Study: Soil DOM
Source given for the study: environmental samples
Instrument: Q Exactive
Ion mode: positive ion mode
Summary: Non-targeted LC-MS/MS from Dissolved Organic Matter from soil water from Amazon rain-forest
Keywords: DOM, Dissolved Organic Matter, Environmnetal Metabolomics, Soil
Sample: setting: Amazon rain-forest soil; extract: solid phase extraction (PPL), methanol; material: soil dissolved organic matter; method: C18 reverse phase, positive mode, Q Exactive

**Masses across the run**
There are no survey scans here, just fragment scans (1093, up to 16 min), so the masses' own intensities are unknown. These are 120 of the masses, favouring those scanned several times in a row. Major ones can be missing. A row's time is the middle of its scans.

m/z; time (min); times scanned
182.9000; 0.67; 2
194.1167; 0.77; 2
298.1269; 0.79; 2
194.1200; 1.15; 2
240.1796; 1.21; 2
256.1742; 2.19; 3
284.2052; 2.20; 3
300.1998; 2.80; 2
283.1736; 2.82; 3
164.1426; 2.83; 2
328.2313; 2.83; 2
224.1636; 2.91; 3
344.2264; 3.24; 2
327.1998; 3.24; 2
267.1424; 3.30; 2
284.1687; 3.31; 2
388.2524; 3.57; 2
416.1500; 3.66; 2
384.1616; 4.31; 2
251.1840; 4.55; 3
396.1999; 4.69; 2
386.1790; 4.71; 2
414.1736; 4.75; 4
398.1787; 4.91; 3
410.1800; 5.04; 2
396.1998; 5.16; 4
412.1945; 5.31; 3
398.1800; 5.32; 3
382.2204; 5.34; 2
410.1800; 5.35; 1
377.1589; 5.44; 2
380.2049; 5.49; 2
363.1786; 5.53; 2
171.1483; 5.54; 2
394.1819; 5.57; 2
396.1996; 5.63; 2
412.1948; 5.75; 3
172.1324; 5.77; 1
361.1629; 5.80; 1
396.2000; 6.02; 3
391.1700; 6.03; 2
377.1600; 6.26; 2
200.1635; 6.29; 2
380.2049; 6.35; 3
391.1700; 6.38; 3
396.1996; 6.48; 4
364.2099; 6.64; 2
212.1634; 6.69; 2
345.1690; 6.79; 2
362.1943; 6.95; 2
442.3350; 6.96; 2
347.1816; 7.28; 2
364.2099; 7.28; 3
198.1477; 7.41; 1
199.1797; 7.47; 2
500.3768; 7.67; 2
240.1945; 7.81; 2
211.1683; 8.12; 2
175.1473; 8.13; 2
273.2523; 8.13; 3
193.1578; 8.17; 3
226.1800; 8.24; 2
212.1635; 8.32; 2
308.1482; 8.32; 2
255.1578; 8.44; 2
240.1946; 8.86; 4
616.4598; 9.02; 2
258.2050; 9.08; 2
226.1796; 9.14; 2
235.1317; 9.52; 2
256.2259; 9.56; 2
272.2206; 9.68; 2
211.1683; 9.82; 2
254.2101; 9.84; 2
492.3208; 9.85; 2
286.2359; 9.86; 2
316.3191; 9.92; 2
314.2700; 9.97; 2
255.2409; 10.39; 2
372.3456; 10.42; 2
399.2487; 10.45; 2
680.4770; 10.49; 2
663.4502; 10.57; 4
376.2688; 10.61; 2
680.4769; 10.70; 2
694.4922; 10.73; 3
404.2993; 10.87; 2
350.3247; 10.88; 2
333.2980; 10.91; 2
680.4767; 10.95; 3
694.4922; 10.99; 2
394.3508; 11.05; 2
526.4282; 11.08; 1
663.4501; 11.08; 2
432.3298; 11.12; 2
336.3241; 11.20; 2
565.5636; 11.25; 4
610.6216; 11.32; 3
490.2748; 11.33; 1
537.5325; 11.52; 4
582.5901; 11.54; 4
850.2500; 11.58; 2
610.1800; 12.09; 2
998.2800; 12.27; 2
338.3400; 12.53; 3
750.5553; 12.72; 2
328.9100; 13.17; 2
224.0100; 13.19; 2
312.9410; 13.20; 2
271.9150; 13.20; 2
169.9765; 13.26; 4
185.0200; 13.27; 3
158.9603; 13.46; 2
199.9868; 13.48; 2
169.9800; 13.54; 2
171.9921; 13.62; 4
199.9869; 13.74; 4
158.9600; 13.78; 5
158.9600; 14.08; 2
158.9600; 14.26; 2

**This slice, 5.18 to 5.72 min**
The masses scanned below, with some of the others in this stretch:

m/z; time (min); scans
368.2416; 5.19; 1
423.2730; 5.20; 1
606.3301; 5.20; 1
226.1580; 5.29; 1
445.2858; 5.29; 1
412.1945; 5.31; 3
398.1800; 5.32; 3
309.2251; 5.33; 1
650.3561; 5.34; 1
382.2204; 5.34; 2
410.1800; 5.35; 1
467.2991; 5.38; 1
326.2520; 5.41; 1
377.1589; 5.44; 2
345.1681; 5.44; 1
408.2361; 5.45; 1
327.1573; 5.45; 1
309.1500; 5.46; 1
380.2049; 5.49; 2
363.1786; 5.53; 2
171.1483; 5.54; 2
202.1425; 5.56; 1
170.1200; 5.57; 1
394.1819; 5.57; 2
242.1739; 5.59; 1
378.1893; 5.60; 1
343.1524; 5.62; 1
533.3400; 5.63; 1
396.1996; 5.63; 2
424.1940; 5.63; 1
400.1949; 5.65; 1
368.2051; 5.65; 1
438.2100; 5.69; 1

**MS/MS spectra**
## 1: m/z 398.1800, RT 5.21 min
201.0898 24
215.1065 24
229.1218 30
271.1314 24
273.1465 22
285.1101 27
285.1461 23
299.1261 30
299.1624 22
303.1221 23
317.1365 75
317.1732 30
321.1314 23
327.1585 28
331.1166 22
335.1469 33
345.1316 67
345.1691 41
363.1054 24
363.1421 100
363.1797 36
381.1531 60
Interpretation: C19H28NO8+; most likely C19H24O8 as [M+NH4]+. No structure assigned.
Annotated peaks:
  m/z 201.0898 C13H13O2+ loss of C6H15NO6
  m/z 215.1065 C14H15O2+ loss of C5H13NO6
  m/z 229.1218 C15H17O2+ loss of C4H11NO6
  m/z 271.1314 C17H19O3+
  m/z 273.1465 C17H21O3+ loss of C2H7NO5
  m/z 285.1101 C17H17O4+
  m/z 285.1461 C18H21O3+
  m/z 299.1261 C18H19O4+
  m/z 303.1221 C17H19O5+
  m/z 317.1365 C18H21O5+
  m/z 321.1314 C17H21O6+ loss of C2H7NO2
  m/z 331.1166 C18H19O6+
  m/z 335.1469 C18H23O6+ loss of CH5NO2
  m/z 345.1316 C19H21O6+ loss of 2 H2O + NH3
  m/z 363.1421 C19H23O7+ loss of H2O + NH3
  m/z 381.1531 C19H25O8+ loss of NH3

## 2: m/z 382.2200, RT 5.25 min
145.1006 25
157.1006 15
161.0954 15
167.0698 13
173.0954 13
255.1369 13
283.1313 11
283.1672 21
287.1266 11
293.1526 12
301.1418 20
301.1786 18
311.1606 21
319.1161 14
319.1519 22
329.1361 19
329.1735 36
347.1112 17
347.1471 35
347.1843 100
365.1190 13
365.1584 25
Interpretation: C20H32NO6+; most likely C20H28O6 as [M+NH4]+. No structure assigned.
Candidates for C20H28O6 [M+NH4]+, with the chance of each:
  CC1C(=O)C23CC1CCC2C12COC(O)C1C(C)(C)C(O)CC2OC3=O 15%
  Epinodosinol, C=C1C2CC(O)C3C(C2)(C(=O)OC2CCC(C)(C)C4C(O)OCC243)C1O 8%
  other 77%
Annotated peaks:
  m/z 145.1006 C11H13+
  m/z 157.1006 C12H13+
  m/z 161.0954 C11H13O+
  m/z 167.0698 C9H11O3+
  m/z 173.0954 C12H13O+
  m/z 255.1369 C17H19O2+
  m/z 283.1313 C18H19O3+
  m/z 283.1672 C19H23O2+
  m/z 287.1266 C17H19O4+
  m/z 293.1526 C20H21O2+
  m/z 301.1418 C18H21O4+
  m/z 301.1786 C19H25O3+
  m/z 319.1519 C18H23O5+
  m/z 329.1735 C20H25O4+ loss of 2 H2O + NH3
  m/z 347.1843 C20H27O5+ loss of H2O + NH3

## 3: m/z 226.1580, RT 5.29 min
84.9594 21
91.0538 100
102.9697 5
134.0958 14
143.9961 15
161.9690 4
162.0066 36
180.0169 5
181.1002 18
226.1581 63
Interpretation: Composition C16H20N+; not identified further. Likely class: Benzene and substituted derivatives.
Annotated peaks:
  m/z 91.0538 C7H7+ loss of C9H13N
  m/z 134.0958 C9H12N+ loss of C7H8
  m/z 181.1002 C14H13+ loss of C2H7N
  m/z 226.1581 C16H20N+ (precursor)

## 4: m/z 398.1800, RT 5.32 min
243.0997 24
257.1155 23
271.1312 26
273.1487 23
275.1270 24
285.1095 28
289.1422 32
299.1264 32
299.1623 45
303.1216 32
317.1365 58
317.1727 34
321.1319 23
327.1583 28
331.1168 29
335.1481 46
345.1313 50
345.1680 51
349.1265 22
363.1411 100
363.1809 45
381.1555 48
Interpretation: C19H28NO8+; most likely C19H24O8 as [M+NH4]+. No structure assigned.
Annotated peaks:
  m/z 257.1155 C16H17O3+
  m/z 271.1312 C17H19O3+
  m/z 275.1270 C16H19O4+ loss of C3H9NO4
  m/z 289.1422 C17H21O4+ loss of C2H7NO4
  m/z 299.1264 C18H19O4+
  m/z 303.1216 C17H19O5+
  m/z 317.1365 C18H21O5+
  m/z 321.1319 C17H21O6+ loss of C2H7NO2
  m/z 331.1168 C18H19O6+
  m/z 335.1481 C18H23O6+ loss of CH5NO2
  m/z 345.1313 C19H21O6+ loss of 2 H2O + NH3
  m/z 349.1265 C18H21O7+
  m/z 363.1411 C19H23O7+ loss of H2O + NH3

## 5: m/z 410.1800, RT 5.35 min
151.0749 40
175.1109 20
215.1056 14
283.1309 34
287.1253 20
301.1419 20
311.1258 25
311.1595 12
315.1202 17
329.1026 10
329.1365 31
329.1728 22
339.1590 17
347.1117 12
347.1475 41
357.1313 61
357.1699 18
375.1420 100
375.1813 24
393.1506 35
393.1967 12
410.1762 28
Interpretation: C20H28NO8+; most likely C20H24O8 as [M+NH4]+. No structure assigned.
Annotated peaks:
  m/z 151.0749 C9H11O2+
  m/z 175.1109 C12H15O+
  m/z 215.1056 C14H15O2+ loss of C6H13NO6
  m/z 283.1309 C18H19O3+
  m/z 287.1253 C17H19O4+ loss of C3H9NO4
  m/z 301.1419 C18H21O4+ loss of C2H7NO4
  m/z 311.1258 C19H19O4+
  m/z 315.1202 C18H19O5+
  m/z 329.1365 C19H21O5+
  m/z 347.1117 C18H19O7+
  m/z 347.1475 C19H23O6+ loss of CH5NO2
  m/z 357.1313 C20H21O6+ loss of 2 H2O + NH3
  m/z 375.1420 C20H23O7+ loss of H2O + NH3
  m/z 410.1762 C20H28NO8+ (precursor)

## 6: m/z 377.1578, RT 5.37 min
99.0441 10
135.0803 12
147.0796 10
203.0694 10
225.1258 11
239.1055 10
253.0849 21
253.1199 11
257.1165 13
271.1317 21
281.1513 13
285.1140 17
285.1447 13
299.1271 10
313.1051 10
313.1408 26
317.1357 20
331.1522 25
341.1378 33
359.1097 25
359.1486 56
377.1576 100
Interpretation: Composition C20H25O7+; not identified further.
Annotated peaks:
  m/z 99.0441 C5H7O2+
  m/z 135.0803 C9H11O+
  m/z 147.0796 C10H11O+
  m/z 203.0694 C12H11O3+ loss of C8H14O4
  m/z 225.1258 C16H17O+ loss of C4H8O6
  m/z 239.1055 C16H15O2+ loss of C4H10O5
  m/z 257.1165 C16H17O3+ loss of C4H8O4
  m/z 271.1317 C17H19O3+ loss of C3H6O4
  m/z 281.1513 C19H21O2+ loss of CH4O5
  m/z 299.1271 C18H19O4+ loss of C2H6O3
  m/z 313.1051 C18H17O5+
  m/z 313.1408 C19H21O4+ loss of CH2O2 + H2O
  m/z 317.1357 C18H21O5+ loss of C2H4O2
  m/z 331.1522 C19H23O5+ loss of CH2O2
  m/z 341.1378 C20H21O5+ loss of 2 H2O
  m/z 359.1486 C20H23O6+ loss of H2O
  m/z 377.1576 C20H25O7+ (precursor)

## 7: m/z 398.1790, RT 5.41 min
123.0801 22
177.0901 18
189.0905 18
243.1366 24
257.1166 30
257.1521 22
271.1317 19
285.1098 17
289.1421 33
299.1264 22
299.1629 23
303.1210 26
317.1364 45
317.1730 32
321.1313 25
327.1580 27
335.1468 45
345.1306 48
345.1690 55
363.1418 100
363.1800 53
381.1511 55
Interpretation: C19H28NO8+; most likely C19H24O8 as [M+NH4]+. No structure assigned.
Annotated peaks:
  m/z 123.0801 C8H11O+
  m/z 177.0901 C11H13O2+
  m/z 189.0905 C12H13O2+
  m/z 243.1366 C16H19O2+ loss of C3H9NO6
  m/z 257.1166 C16H17O3+
  m/z 257.1521 C17H21O2+ loss of C2H7NO6
  m/z 271.1317 C17H19O3+
  m/z 285.1098 C17H17O4+
  m/z 289.1421 C17H21O4+ loss of C2H7NO4
  m/z 299.1264 C18H19O4+
  m/z 303.1210 C17H19O5+
  m/z 317.1364 C18H21O5+
  m/z 321.1313 C17H21O6+ loss of C2H7NO2
  m/z 335.1468 C18H23O6+ loss of CH5NO2
  m/z 345.1306 C19H21O6+ loss of 2 H2O + NH3
  m/z 363.1418 C19H23O7+ loss of H2O + NH3
  m/z 381.1511 C19H25O8+ loss of NH3

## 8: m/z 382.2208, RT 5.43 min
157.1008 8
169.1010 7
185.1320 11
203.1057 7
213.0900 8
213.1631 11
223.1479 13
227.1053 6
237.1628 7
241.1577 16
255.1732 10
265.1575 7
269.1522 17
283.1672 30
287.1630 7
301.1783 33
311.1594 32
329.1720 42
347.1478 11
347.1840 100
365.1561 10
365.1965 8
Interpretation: C20H32NO6+; most likely C20H28O6 as [M+NH4]+. No structure assigned.
Candidates for C20H28O6 [M+NH4]+, with the chance of each:
  CC1=CC2OC(=O)CC3C(C)(CC(=O)O)C(C(C)(C)C(=O)O)CCC23C1 4%
  CC12CCCC3(C)C1C(CC1(CO1)C31CCC3(COC(O)C3)O1)OC2=O 4%
  CC1CC2OC(=O)C3(C)C(=O)CCC(C)(C23)C12CCC1(COC(O)C1)O2 3%
  other 89%
Annotated peaks:
  m/z 157.1008 C12H13+
  m/z 169.1010 C13H13+
  m/z 185.1320 C14H17+ loss of C6H15NO6
  m/z 203.1057 C13H15O2+ loss of C7H17NO4
  m/z 213.1631 C16H21+ loss of C4H11NO6
  m/z 223.1479 C17H19+
  m/z 237.1628 C18H21+
  m/z 241.1577 C17H21O+
  m/z 255.1732 C18H23O+
  m/z 265.1575 C19H21O+
  m/z 269.1522 C18H21O2+
  m/z 283.1672 C19H23O2+
  m/z 287.1630 C18H23O3+
  m/z 301.1783 C19H25O3+
  m/z 329.1720 C20H25O4+ loss of 2 H2O + NH3
  m/z 347.1840 C20H27O5+ loss of H2O + NH3

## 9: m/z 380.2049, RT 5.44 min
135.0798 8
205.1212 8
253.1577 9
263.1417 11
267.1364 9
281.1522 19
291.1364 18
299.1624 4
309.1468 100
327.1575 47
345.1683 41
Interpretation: C20H30NO6+; most likely C20H26O6 as [M+NH4]+. No structure assigned.
Candidates for C20H26O6 [M+NH4]+, with the chance of each:
  Ponicidin, C=C1C(=O)C23C4OC5OC2(O)C(O)C2C(C)(C)CCC(O)C52C3CCC14 40%
  Macrocalin B, C=C1C(=O)C23C4OC5OC2(O)C(O)C2C(C)(C)CCCC52C3C(O)CC14 18%
  C=C1C(=O)C23C(O)C1CCC2C12C(O)CCC(C)(C)C1C(=O)C3(O)C2O 7%
  other 35%
Annotated peaks:
  m/z 135.0798 C9H11O+
  m/z 205.1212 C13H17O2+ loss of C7H13NO4
  m/z 253.1577 C18H21O+
  m/z 263.1417 C19H19O+
  m/z 267.1364 C18H19O2+
  m/z 281.1522 C19H21O2+
  m/z 291.1364 C20H19O2+
  m/z 299.1624 C19H23O3+
  m/z 309.1468 C20H21O3+
  m/z 327.1575 C20H23O4+ loss of 2 H2O + NH3
  m/z 345.1683 C20H25O5+ loss of H2O + NH3

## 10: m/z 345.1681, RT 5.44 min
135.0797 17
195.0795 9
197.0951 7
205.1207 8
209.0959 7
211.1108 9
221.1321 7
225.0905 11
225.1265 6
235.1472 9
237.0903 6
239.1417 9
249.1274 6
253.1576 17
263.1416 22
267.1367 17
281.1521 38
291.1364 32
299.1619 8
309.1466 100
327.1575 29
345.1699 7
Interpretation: Elutes with scan 9, and the two masses fit one molecule, C20H26O6, as [M+NH4]+ there and [M+H-H2O]+ here. That would make the ion C20H25O5+.
Annotated peaks:
  m/z 135.0797 C9H11O+
  m/z 195.0795 C14H11O+ loss of C6H14O4
  m/z 197.0951 C14H13O+ loss of C6H12O4
  m/z 205.1207 C13H17O2+ loss of C7H8O3
  m/z 209.0959 C15H13O+ loss of C5H12O4
  m/z 211.1108 C15H15O+ loss of C5H10O4
  m/z 221.1321 C17H17+ loss of C3H8O5
  m/z 225.0905 C15H13O2+ loss of C5H12O3
  m/z 225.1265 C16H17O+ loss of C4H8O4
  m/z 235.1472 C18H19+ loss of C2H6O5
  m/z 239.1417 C17H19O+ loss of C3H6O4
  m/z 253.1576 C18H21O+ loss of C2H4O4
  m/z 263.1416 C19H19O+
  m/z 267.1367 C18H19O2+ loss of C2H6O3
  m/z 281.1521 C19H21O2+ loss of CH2O2 + H2O
  m/z 291.1364 C20H19O2+ loss of 3 H2O
  m/z 299.1619 C19H23O3+ loss of CH2O2
  m/z 309.1466 C20H21O3+ loss of 2 H2O
  m/z 327.1575 C20H23O4+ loss of H2O
  m/z 345.1699 C20H25O5+ (precursor)

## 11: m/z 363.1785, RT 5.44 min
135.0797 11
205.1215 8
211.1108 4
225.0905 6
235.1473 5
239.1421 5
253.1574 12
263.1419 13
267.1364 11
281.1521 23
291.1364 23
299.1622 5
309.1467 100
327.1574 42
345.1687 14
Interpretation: Appears at about the same time as scan 9, and together they fit one molecule, C20H26O6, as [M+NH4]+ there and [M+H]+ here. The ion is then C20H27O6+.
Annotated peaks:
  m/z 135.0797 C9H11O+
  m/z 205.1215 C13H17O2+ loss of C7H10O4
  m/z 211.1108 C15H15O+ loss of C5H12O5
  m/z 235.1473 C18H19+
  m/z 239.1421 C17H19O+ loss of C3H8O5
  m/z 253.1574 C18H21O+ loss of C2H6O5
  m/z 263.1419 C19H19O+
  m/z 267.1364 C18H19O2+
  m/z 281.1521 C19H21O2+
  m/z 291.1364 C20H19O2+
  m/z 299.1622 C19H23O3+ loss of CH2O2 + H2O
  m/z 309.1467 C20H21O3+ loss of 3 H2O
  m/z 327.1574 C20H23O4+ loss of 2 H2O
  m/z 345.1687 C20H25O5+ loss of H2O

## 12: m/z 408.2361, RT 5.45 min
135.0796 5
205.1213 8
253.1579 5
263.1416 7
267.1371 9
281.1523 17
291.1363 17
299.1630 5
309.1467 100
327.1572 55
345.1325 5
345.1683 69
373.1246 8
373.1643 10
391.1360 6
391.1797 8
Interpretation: Composition C22H34NO6+; not identified further. Likely class: Prenol lipids.
Annotated peaks:
  m/z 135.0796 C9H11O+
  m/z 205.1213 C13H17O2+
  m/z 263.1416 C19H19O+
  m/z 281.1523 C19H21O2+
  m/z 291.1363 C20H19O2+
  m/z 299.1630 C19H23O3+
  m/z 309.1467 C20H21O3+
  m/z 327.1572 C20H23O4+
  m/z 345.1683 C20H25O5+

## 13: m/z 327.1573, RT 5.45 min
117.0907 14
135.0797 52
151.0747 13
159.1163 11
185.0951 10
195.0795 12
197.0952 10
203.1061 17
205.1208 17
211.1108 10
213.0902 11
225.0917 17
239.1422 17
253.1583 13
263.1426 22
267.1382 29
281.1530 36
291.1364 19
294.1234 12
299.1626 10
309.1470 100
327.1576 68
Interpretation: Appears at about the same time as scan 9, and together they fit one molecule, C20H26O6, as [M+NH4]+ there and [M+H-2H2O]+ here. So this ion is probably C20H23O4+.
Annotated peaks:
  m/z 117.0907 C6H13O2+
  m/z 135.0797 C9H11O+ loss of C11H12O3
  m/z 151.0747 C9H11O2+ loss of C11H12O2
  m/z 159.1163 C12H15+ loss of C8H8O4
  m/z 185.0951 C13H13O+ loss of C7H10O3
  m/z 195.0795 C14H11O+ loss of C6H12O3
  m/z 197.0952 C14H13O+ loss of C6H10O3
  m/z 203.1061 C13H15O2+ loss of C7H8O2
  m/z 205.1208 C13H17O2+ loss of C7H6O2
  m/z 211.1108 C15H15O+ loss of C5H8O3
  m/z 213.0902 C14H13O2+ loss of C6H10O2
  m/z 239.1422 C17H19O+ loss of C3H4O3
  m/z 253.1583 C18H21O+ loss of C2H2O3
  m/z 263.1426 C19H19O+ loss of CH2O2 + H2O
  m/z 281.1530 C19H21O2+ loss of CH2O2
  m/z 291.1364 C20H19O2+ loss of 2 H2O
  m/z 294.1234 C19H18O3+•
  m/z 299.1626 C19H23O3+ loss of CO
  m/z 309.1470 C20H21O3+ loss of H2O
  m/z 327.1576 C20H23O4+ (precursor)

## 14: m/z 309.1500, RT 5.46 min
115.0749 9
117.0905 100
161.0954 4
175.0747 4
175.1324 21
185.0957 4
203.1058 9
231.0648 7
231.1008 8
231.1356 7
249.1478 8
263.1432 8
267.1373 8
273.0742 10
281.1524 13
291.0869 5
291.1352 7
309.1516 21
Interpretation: Small ions: 117.0905 C6H13O2+, 115.0749 C6H11O2+. Tentative formulas, best first: C17H25O3S+, score 0.22.

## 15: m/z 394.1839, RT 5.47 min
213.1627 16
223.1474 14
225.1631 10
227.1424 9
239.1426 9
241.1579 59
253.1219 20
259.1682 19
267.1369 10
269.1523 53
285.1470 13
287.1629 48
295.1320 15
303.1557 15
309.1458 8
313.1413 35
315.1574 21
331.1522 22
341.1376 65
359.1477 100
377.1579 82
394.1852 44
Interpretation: C20H28NO7+; most likely C20H24O7 as [M+NH4]+. No structure assigned.
Candidates for C20H24O7 [M+NH4]+, with the chance of each:
  C=C1CC23CC1CCC2C1(C(=O)O)CCC(=O)C(C)(C(=O)O)C1C3C(=O)O 7%
  Demethoxydeacetoxypseudolaric acid b, CC(=CC=CC1(C)OC(=O)C23CC=C(C(=O)O)CCC2(O)C1CC3)C(=O)O 4%
  other 89%
Annotated peaks:
  m/z 213.1627 C16H21+ loss of C4H7NO7
  m/z 223.1474 C17H19+ loss of C3H9NO7
  m/z 225.1631 C17H21+ loss of C3H7NO7
  m/z 227.1424 C16H19O+ loss of C4H9NO6
  m/z 239.1426 C17H19O+ loss of C3H9NO6
  m/z 241.1579 C17H21O+ loss of C3H7NO6
  m/z 253.1219 C17H17O2+
  m/z 259.1682 C17H23O2+ loss of C3H5NO5
  m/z 267.1369 C18H19O2+
  m/z 269.1523 C18H21O2+ loss of C2H7NO5
  m/z 285.1470 C18H21O3+ loss of C2H7NO4
  m/z 287.1629 C18H23O3+ loss of C2H5NO4
  m/z 295.1320 C19H19O3+
  m/z 313.1413 C19H21O4+
  m/z 315.1574 C19H23O4+ loss of CH5NO3
  m/z 331.1522 C19H23O5+ loss of CH5NO2
  m/z 341.1376 C20H21O5+ loss of 2 H2O + NH3
  m/z 359.1477 C20H23O6+ loss of H2O + NH3
  m/z 377.1579 C20H25O7+ loss of NH3
  m/z 394.1852 C20H28NO7+ (precursor)

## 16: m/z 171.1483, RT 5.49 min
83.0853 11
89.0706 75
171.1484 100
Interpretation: C9H19N2O+; most likely C9H18N2O as [M+H]+. No structure assigned.
Candidates for C9H18N2O [M+H]+, with the chance of each:
  2-amino-N-cyclohexylpropanamide, CC(N)C(=O)NC1CCCCC1 8%
  2-(methylamino)-N-(1-methylcyclopentyl)acetamide, CNCC(=O)NC1(C)CCCC1 4%
  1-Cyclohexyl-3-ethylurea, CCNC(=O)NC1CCCCC1 4%
  other 84%
Annotated peaks:
  m/z 83.0853 C6H11+ loss of C3H8N2O
  m/z 89.0706 C3H9N2O+ loss of C6H10
  m/z 171.1484 C9H19N2O+ (precursor)

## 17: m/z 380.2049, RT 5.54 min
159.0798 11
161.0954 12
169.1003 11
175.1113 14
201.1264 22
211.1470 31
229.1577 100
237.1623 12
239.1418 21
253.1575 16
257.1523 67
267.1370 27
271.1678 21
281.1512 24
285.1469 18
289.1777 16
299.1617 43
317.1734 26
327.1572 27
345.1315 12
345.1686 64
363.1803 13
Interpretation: Composition C20H30NO6+; not identified further.
Annotated peaks:
  m/z 159.0798 C11H11O+
  m/z 161.0954 C11H13O+
  m/z 169.1003 C13H13+
  m/z 175.1113 C12H15O+
  m/z 201.1264 C14H17O+ loss of C6H13NO5
  m/z 211.1470 C16H19+ loss of C4H11NO6
  m/z 229.1577 C16H21O+ loss of C4H9NO5
  m/z 237.1623 C18H21+
  m/z 239.1418 C17H19O+
  m/z 253.1575 C18H21O+
  m/z 257.1523 C17H21O2+ loss of C3H9NO4
  m/z 267.1370 C18H19O2+
  m/z 271.1678 C18H23O2+ loss of C2H7NO4
  m/z 281.1512 C19H21O2+
  m/z 285.1469 C18H21O3+
  m/z 289.1777 C18H25O3+ loss of C2H5NO3
  m/z 299.1617 C19H23O3+
  m/z 317.1734 C19H25O4+ loss of CH5NO2
  m/z 327.1572 C20H23O4+ loss of 2 H2O + NH3
  m/z 345.1686 C20H25O5+ loss of H2O + NH3

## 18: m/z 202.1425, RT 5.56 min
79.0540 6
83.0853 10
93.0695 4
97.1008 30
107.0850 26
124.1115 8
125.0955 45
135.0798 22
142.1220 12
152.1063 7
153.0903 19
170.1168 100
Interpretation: Composition C10H20NO3+; not identified further. Likely class: Fatty Acyls.
Annotated peaks:
  m/z 79.0540 C6H7+
  m/z 83.0853 C6H11+ loss of C4H9NO3
  m/z 93.0695 C7H9+
  m/z 97.1008 C7H13+ loss of C3H7NO3
  m/z 107.0850 C8H11+
  m/z 124.1115 C8H14N+ loss of C2H6O3
  m/z 125.0955 C8H13O+ loss of C2H7NO2
  m/z 135.0798 C9H11O+
  m/z 142.1220 C8H16NO+ loss of C2H4O2
  m/z 152.1063 C9H14NO+
  m/z 153.0903 C9H13O2+
  m/z 170.1168 C9H16NO2+ loss of CH4O

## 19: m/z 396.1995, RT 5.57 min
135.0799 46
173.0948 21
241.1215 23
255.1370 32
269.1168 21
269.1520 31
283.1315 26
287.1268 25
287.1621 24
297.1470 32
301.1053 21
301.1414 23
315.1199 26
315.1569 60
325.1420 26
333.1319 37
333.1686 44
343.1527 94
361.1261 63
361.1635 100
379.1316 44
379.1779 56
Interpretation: C20H30NO7+; most likely C20H26O7 as [M+NH4]+. No structure assigned.
Annotated peaks:
  m/z 135.0799 C9H11O+
  m/z 173.0948 C12H13O+
  m/z 255.1370 C17H19O2+
  m/z 269.1168 C17H17O3+
  m/z 269.1520 C18H21O2+
  m/z 283.1315 C18H19O3+
  m/z 287.1268 C17H19O4+
  m/z 287.1621 C18H23O3+ loss of C2H7NO4
  m/z 297.1470 C19H21O3+
  m/z 301.1053 C17H17O5+
  m/z 301.1414 C18H21O4+
  m/z 315.1569 C19H23O4+
  m/z 325.1420 C20H21O4+
  m/z 333.1319 C18H21O6+
  m/z 333.1686 C19H25O5+ loss of CH5NO2
  m/z 343.1527 C20H23O5+ loss of 2 H2O + NH3
  m/z 361.1635 C20H25O6+ loss of H2O + NH3

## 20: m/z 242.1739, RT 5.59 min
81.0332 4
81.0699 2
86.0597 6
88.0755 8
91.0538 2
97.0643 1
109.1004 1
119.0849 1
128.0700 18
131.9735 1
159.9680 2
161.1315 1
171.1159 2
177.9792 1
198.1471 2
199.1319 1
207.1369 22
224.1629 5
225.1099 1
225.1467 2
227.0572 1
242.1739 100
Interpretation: Composition C13H24NO3+; not identified further.
Annotated peaks:
  m/z 81.0332 C5H5O+ loss of C8H19NO2
  m/z 81.0699 C6H9+ loss of C7H15NO3
  m/z 91.0538 C7H7+
  m/z 97.0643 C6H9O+ loss of C7H15NO2
  m/z 109.1004 C8H13+ loss of C5H11NO3
  m/z 119.0849 C9H11+
  m/z 161.1315 C12H17+
  m/z 171.1159 C13H15+
  m/z 198.1471 C11H20NO2+ loss of C2H4O
  m/z 199.1319 C11H19O3+ loss of C2H5N
  m/z 207.1369 C13H19O2+ loss of H2O + NH3
  m/z 224.1629 C13H22NO2+ loss of H2O
  m/z 225.1467 C13H21O3+ loss of NH3
  m/z 242.1739 C13H24NO3+ (precursor)

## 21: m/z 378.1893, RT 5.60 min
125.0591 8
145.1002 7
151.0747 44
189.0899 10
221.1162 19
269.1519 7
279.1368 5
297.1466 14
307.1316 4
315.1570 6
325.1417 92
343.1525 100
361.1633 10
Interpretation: C20H28NO6+; most likely C20H24O6 as [M+NH4]+. No structure assigned.
Annotated peaks:
  m/z 125.0591 C7H9O2+
  m/z 145.1002 C11H13+
  m/z 151.0747 C9H11O2+
  m/z 189.0899 C12H13O2+ loss of C8H15NO4
  m/z 221.1162 C13H17O3+ loss of C7H11NO3
  m/z 269.1519 C18H21O2+ loss of C2H7NO4
  m/z 279.1368 C19H19O2+
  m/z 297.1466 C19H21O3+
  m/z 307.1316 C20H19O3+
  m/z 315.1570 C19H23O4+ loss of CH5NO2
  m/z 325.1417 C20H21O4+ loss of 2 H2O + NH3
  m/z 343.1525 C20H23O5+ loss of H2O + NH3
  m/z 361.1633 C20H25O6+ loss of NH3

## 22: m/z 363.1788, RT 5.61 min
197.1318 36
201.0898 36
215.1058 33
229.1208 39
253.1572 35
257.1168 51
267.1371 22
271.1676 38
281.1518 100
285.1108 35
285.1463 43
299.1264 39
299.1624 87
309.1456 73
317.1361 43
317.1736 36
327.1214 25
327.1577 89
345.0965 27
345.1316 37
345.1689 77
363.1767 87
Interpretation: Appears at about the same time as scan 9, and together they fit one molecule, C20H26O6, as [M+NH4]+ there and [M+H]+ here. The ion is then C20H27O6+.
Annotated peaks:
  m/z 197.1318 C15H17+ loss of C5H10O6
  m/z 201.0898 C13H13O2+ loss of C7H14O4
  m/z 215.1058 C14H15O2+ loss of C6H12O4
  m/z 229.1208 C15H17O2+ loss of C5H10O4
  m/z 253.1572 C18H21O+ loss of C2H6O5
  m/z 257.1168 C16H17O3+ loss of C4H10O3
  m/z 267.1371 C18H19O2+
  m/z 271.1676 C18H23O2+ loss of C2H4O4
  m/z 281.1518 C19H21O2+
  m/z 285.1108 C17H17O4+
  m/z 285.1463 C18H21O3+ loss of C2H6O3
  m/z 299.1264 C18H19O4+
  m/z 299.1624 C19H23O3+ loss of CH2O2 + H2O
  m/z 317.1361 C18H21O5+ loss of C2H6O
  m/z 317.1736 C19H25O4+ loss of CH2O2
  m/z 327.1577 C20H23O4+ loss of 2 H2O
  m/z 345.1689 C20H25O5+ loss of H2O
  m/z 363.1767 C20H27O6+ (precursor)

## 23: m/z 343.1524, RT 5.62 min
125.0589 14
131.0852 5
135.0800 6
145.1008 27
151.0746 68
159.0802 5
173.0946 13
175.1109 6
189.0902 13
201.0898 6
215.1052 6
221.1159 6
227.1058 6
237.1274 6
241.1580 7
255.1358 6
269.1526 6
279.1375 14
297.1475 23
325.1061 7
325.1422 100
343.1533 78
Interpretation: Elutes with scan 19, and the two masses fit one molecule, C20H26O7, as [M+NH4]+ there and [M+H-2H2O]+ here. That would make the ion C20H23O5+.
Annotated peaks:
  m/z 125.0589 C7H9O2+
  m/z 131.0852 C10H11+
  m/z 135.0800 C9H11O+
  m/z 145.1008 C11H13+ loss of C9H10O5
  m/z 151.0746 C9H11O2+ loss of C11H12O3
  m/z 159.0802 C11H11O+ loss of C9H12O4
  m/z 173.0946 C12H13O+ loss of C8H10O4
  m/z 175.1109 C12H15O+ loss of C8H8O4
  m/z 189.0902 C12H13O2+ loss of C8H10O3
  m/z 201.0898 C13H13O2+ loss of C7H10O3
  m/z 215.1052 C14H15O2+ loss of C6H8O3
  m/z 221.1159 C13H17O3+ loss of C7H6O2
  m/z 227.1058 C15H15O2+ loss of C5H8O3
  m/z 241.1580 C17H21O+ loss of C3H2O4
  m/z 255.1358 C17H19O2+ loss of C3H4O3
  m/z 269.1526 C18H21O2+ loss of C2H2O3
  m/z 279.1375 C19H19O2+ loss of CH2O2 + H2O
  m/z 297.1475 C19H21O3+ loss of CH2O2
  m/z 325.1422 C20H21O4+ loss of H2O
  m/z 343.1533 C20H23O5+ (precursor)

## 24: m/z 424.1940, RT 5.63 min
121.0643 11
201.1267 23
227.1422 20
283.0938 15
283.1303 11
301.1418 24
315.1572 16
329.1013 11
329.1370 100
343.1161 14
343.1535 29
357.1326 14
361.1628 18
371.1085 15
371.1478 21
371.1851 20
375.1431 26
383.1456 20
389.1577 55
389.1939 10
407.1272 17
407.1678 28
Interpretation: C21H30NO8+; most likely C21H26O8 as [M+NH4]+. No structure assigned.
Candidates for C21H26O8 [M+NH4]+, with the chance of each:
  Ailantinol A, COC(=O)C(C)C1CC(=O)OC2CC3C(C)=CC(=O)C(O)C3(C)C3C(=O)OCC213 6%
  COC(=O)C(CC=O)C1(C)CCC2C(=O)OC(c3ccoc3)CC2(C)C1C(=O)O 4%
  COC(=O)C12OC1CCC1C3(C)CC(C4=CC(=O)OC4O)OC(=O)C3CCC12C 3%
  other 87%
Annotated peaks:
  m/z 121.0643 C8H9O+
  m/z 201.1267 C14H17O+
  m/z 227.1422 C16H19O+ loss of C5H11NO7
  m/z 301.1418 C18H21O4+ loss of C3H9NO4
  m/z 315.1572 C19H23O4+ loss of C2H7NO4
  m/z 329.1013 C18H17O6+
  m/z 329.1370 C19H21O5+
  m/z 343.1161 C19H19O6+
  m/z 343.1535 C20H23O5+
  m/z 357.1326 C20H21O6+
  m/z 361.1628 C20H25O6+ loss of CH5NO2
  m/z 371.1478 C21H23O6+ loss of 2 H2O + NH3
  m/z 375.1431 C20H23O7+
  m/z 389.1577 C21H25O7+ loss of H2O + NH3
  m/z 407.1678 C21H27O8+ loss of NH3

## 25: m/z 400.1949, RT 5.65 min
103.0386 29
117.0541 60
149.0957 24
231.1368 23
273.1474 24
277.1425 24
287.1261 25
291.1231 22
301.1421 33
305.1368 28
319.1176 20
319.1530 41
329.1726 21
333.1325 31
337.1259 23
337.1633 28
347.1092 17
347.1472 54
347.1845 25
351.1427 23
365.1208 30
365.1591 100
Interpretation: C19H30NO8+; most likely C19H26O8 as [M+NH4]+. No structure assigned.
Annotated peaks:
  m/z 103.0386 C4H7O3+
  m/z 117.0541 C5H9O3+
  m/z 149.0957 C10H13O+
  m/z 231.1368 C15H19O2+ loss of C4H11NO6
  m/z 273.1474 C17H21O3+
  m/z 277.1425 C16H21O4+ loss of C3H9NO4
  m/z 287.1261 C17H19O4+
  m/z 301.1421 C18H21O4+
  m/z 305.1368 C17H21O5+
  m/z 319.1176 C17H19O6+
  m/z 319.1530 C18H23O5+
  m/z 333.1325 C18H21O6+
  m/z 337.1259 C17H21O7+
  m/z 337.1633 C18H25O6+ loss of CH5NO2
  m/z 347.1472 C19H23O6+ loss of 2 H2O + NH3
  m/z 351.1427 C18H23O7+
  m/z 365.1591 C19H25O7+ loss of H2O + NH3

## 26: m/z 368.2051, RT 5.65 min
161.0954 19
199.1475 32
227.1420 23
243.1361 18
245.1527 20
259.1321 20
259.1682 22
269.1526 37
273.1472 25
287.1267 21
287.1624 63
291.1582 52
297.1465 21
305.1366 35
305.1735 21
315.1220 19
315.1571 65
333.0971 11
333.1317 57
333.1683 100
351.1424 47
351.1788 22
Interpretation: C19H30NO6+; most likely C19H26O6 as [M+NH4]+. No structure assigned.
Annotated peaks:
  m/z 161.0954 C11H13O+
  m/z 199.1475 C15H19+ loss of C4H11NO6
  m/z 227.1420 C16H19O+
  m/z 243.1361 C16H19O2+
  m/z 245.1527 C16H21O2+ loss of C3H9NO4
  m/z 259.1321 C16H19O3+
  m/z 259.1682 C17H23O2+ loss of C2H7NO4
  m/z 269.1526 C18H21O2+
  m/z 273.1472 C17H21O3+
  m/z 287.1267 C17H19O4+
  m/z 287.1624 C18H23O3+
  m/z 291.1582 C17H23O4+ loss of C2H7NO2
  m/z 297.1465 C19H21O3+
  m/z 305.1366 C17H21O5+
  m/z 305.1735 C18H25O4+ loss of CH5NO2
  m/z 315.1571 C19H23O4+ loss of 2 H2O + NH3
  m/z 333.1683 C19H25O5+ loss of H2O + NH3
  m/z 351.1788 C19H27O6+ loss of NH3

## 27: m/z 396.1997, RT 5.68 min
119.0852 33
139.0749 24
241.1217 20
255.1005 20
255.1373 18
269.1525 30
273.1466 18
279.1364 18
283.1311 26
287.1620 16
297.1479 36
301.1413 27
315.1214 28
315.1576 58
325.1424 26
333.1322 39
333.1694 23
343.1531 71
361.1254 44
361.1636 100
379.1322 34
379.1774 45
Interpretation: C20H30NO7+; most likely C20H26O7 as [M+NH4]+. No structure assigned.
Annotated peaks:
  m/z 119.0852 C9H11+
  m/z 139.0749 C8H11O2+
  m/z 255.1373 C17H19O2+
  m/z 269.1525 C18H21O2+
  m/z 273.1466 C17H21O3+ loss of C3H9NO4
  m/z 279.1364 C19H19O2+
  m/z 283.1311 C18H19O3+
  m/z 287.1620 C18H23O3+ loss of C2H7NO4
  m/z 297.1479 C19H21O3+
  m/z 301.1413 C18H21O4+
  m/z 315.1214 C18H19O5+
  m/z 315.1576 C19H23O4+
  m/z 325.1424 C20H21O4+
  m/z 333.1322 C18H21O6+
  m/z 333.1694 C19H25O5+ loss of CH5NO2
  m/z 343.1531 C20H23O5+ loss of 2 H2O + NH3
  m/z 361.1636 C20H25O6+ loss of H2O + NH3

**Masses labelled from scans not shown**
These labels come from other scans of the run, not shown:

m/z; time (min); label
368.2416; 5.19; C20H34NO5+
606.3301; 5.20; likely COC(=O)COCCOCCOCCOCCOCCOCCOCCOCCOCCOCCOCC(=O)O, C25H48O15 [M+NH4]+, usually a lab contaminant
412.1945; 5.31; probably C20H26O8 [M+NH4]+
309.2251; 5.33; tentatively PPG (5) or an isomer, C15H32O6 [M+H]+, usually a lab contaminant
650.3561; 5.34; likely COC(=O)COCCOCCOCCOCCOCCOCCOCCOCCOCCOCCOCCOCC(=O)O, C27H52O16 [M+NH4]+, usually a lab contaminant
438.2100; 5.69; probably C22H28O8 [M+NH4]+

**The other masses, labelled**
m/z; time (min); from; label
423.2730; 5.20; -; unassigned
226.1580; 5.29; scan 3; C16H20N+
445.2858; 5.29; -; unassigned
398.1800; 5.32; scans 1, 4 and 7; probably C19H24O8 [M+NH4]+
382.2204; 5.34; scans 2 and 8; probably C20H28O6 [M+NH4]+
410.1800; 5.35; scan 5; probably C20H24O8 [M+NH4]+
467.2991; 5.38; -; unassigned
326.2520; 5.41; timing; probably [M+NH4]+ of the molecule that gives 309.2251 (tentatively PPG (5) or an isomer), usually a lab contaminant
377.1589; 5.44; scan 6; C20H25O7+
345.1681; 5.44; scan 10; C20H25O5+
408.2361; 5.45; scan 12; C22H34NO6+
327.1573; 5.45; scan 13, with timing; probably [M+H-2H2O]+ of the molecule that gives 363.1786 (C20H26O6)
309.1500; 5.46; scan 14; unassigned
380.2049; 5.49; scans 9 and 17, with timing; probably [M+NH4]+ of the molecule that gives 363.1786 (C20H26O6)
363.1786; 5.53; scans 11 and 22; probably C20H26O6 [M+H]+
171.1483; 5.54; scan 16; probably C9H18N2O [M+H]+
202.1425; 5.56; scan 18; C10H20NO3+
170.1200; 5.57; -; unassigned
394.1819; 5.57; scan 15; probably C20H24O7 [M+NH4]+
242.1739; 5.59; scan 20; C13H24NO3+
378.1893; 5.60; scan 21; probably C20H24O6 [M+NH4]+
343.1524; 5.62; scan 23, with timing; probably [M+H-2H2O]+ of the molecule that gives 396.1996 (C20H26O7)
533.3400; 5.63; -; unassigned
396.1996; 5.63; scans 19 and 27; probably C20H26O7 [M+NH4]+
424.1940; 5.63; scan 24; probably C21H26O8 [M+NH4]+
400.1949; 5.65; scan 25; probably C19H26O8 [M+NH4]+
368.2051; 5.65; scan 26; probably C19H26O6 [M+NH4]+

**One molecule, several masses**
- At 5.33 min, 2 masses probably come from one molecule, tentatively PPG (5) or an isomer (C15H32O6), usually a lab contaminant: 309.2251 [M+H]+ and 326.2520 [M+NH4]+.
- At 5.53 min, 3 masses probably come from one molecule, C20H26O6: 363.1786 [M+H]+, 380.2049 [M+NH4]+ and 327.1573 [M+H-2H2O]+.
- At 5.63 min, 2 masses probably come from one molecule, C20H26O7: 396.1996 [M+NH4]+ and 343.1524 [M+H-2H2O]+.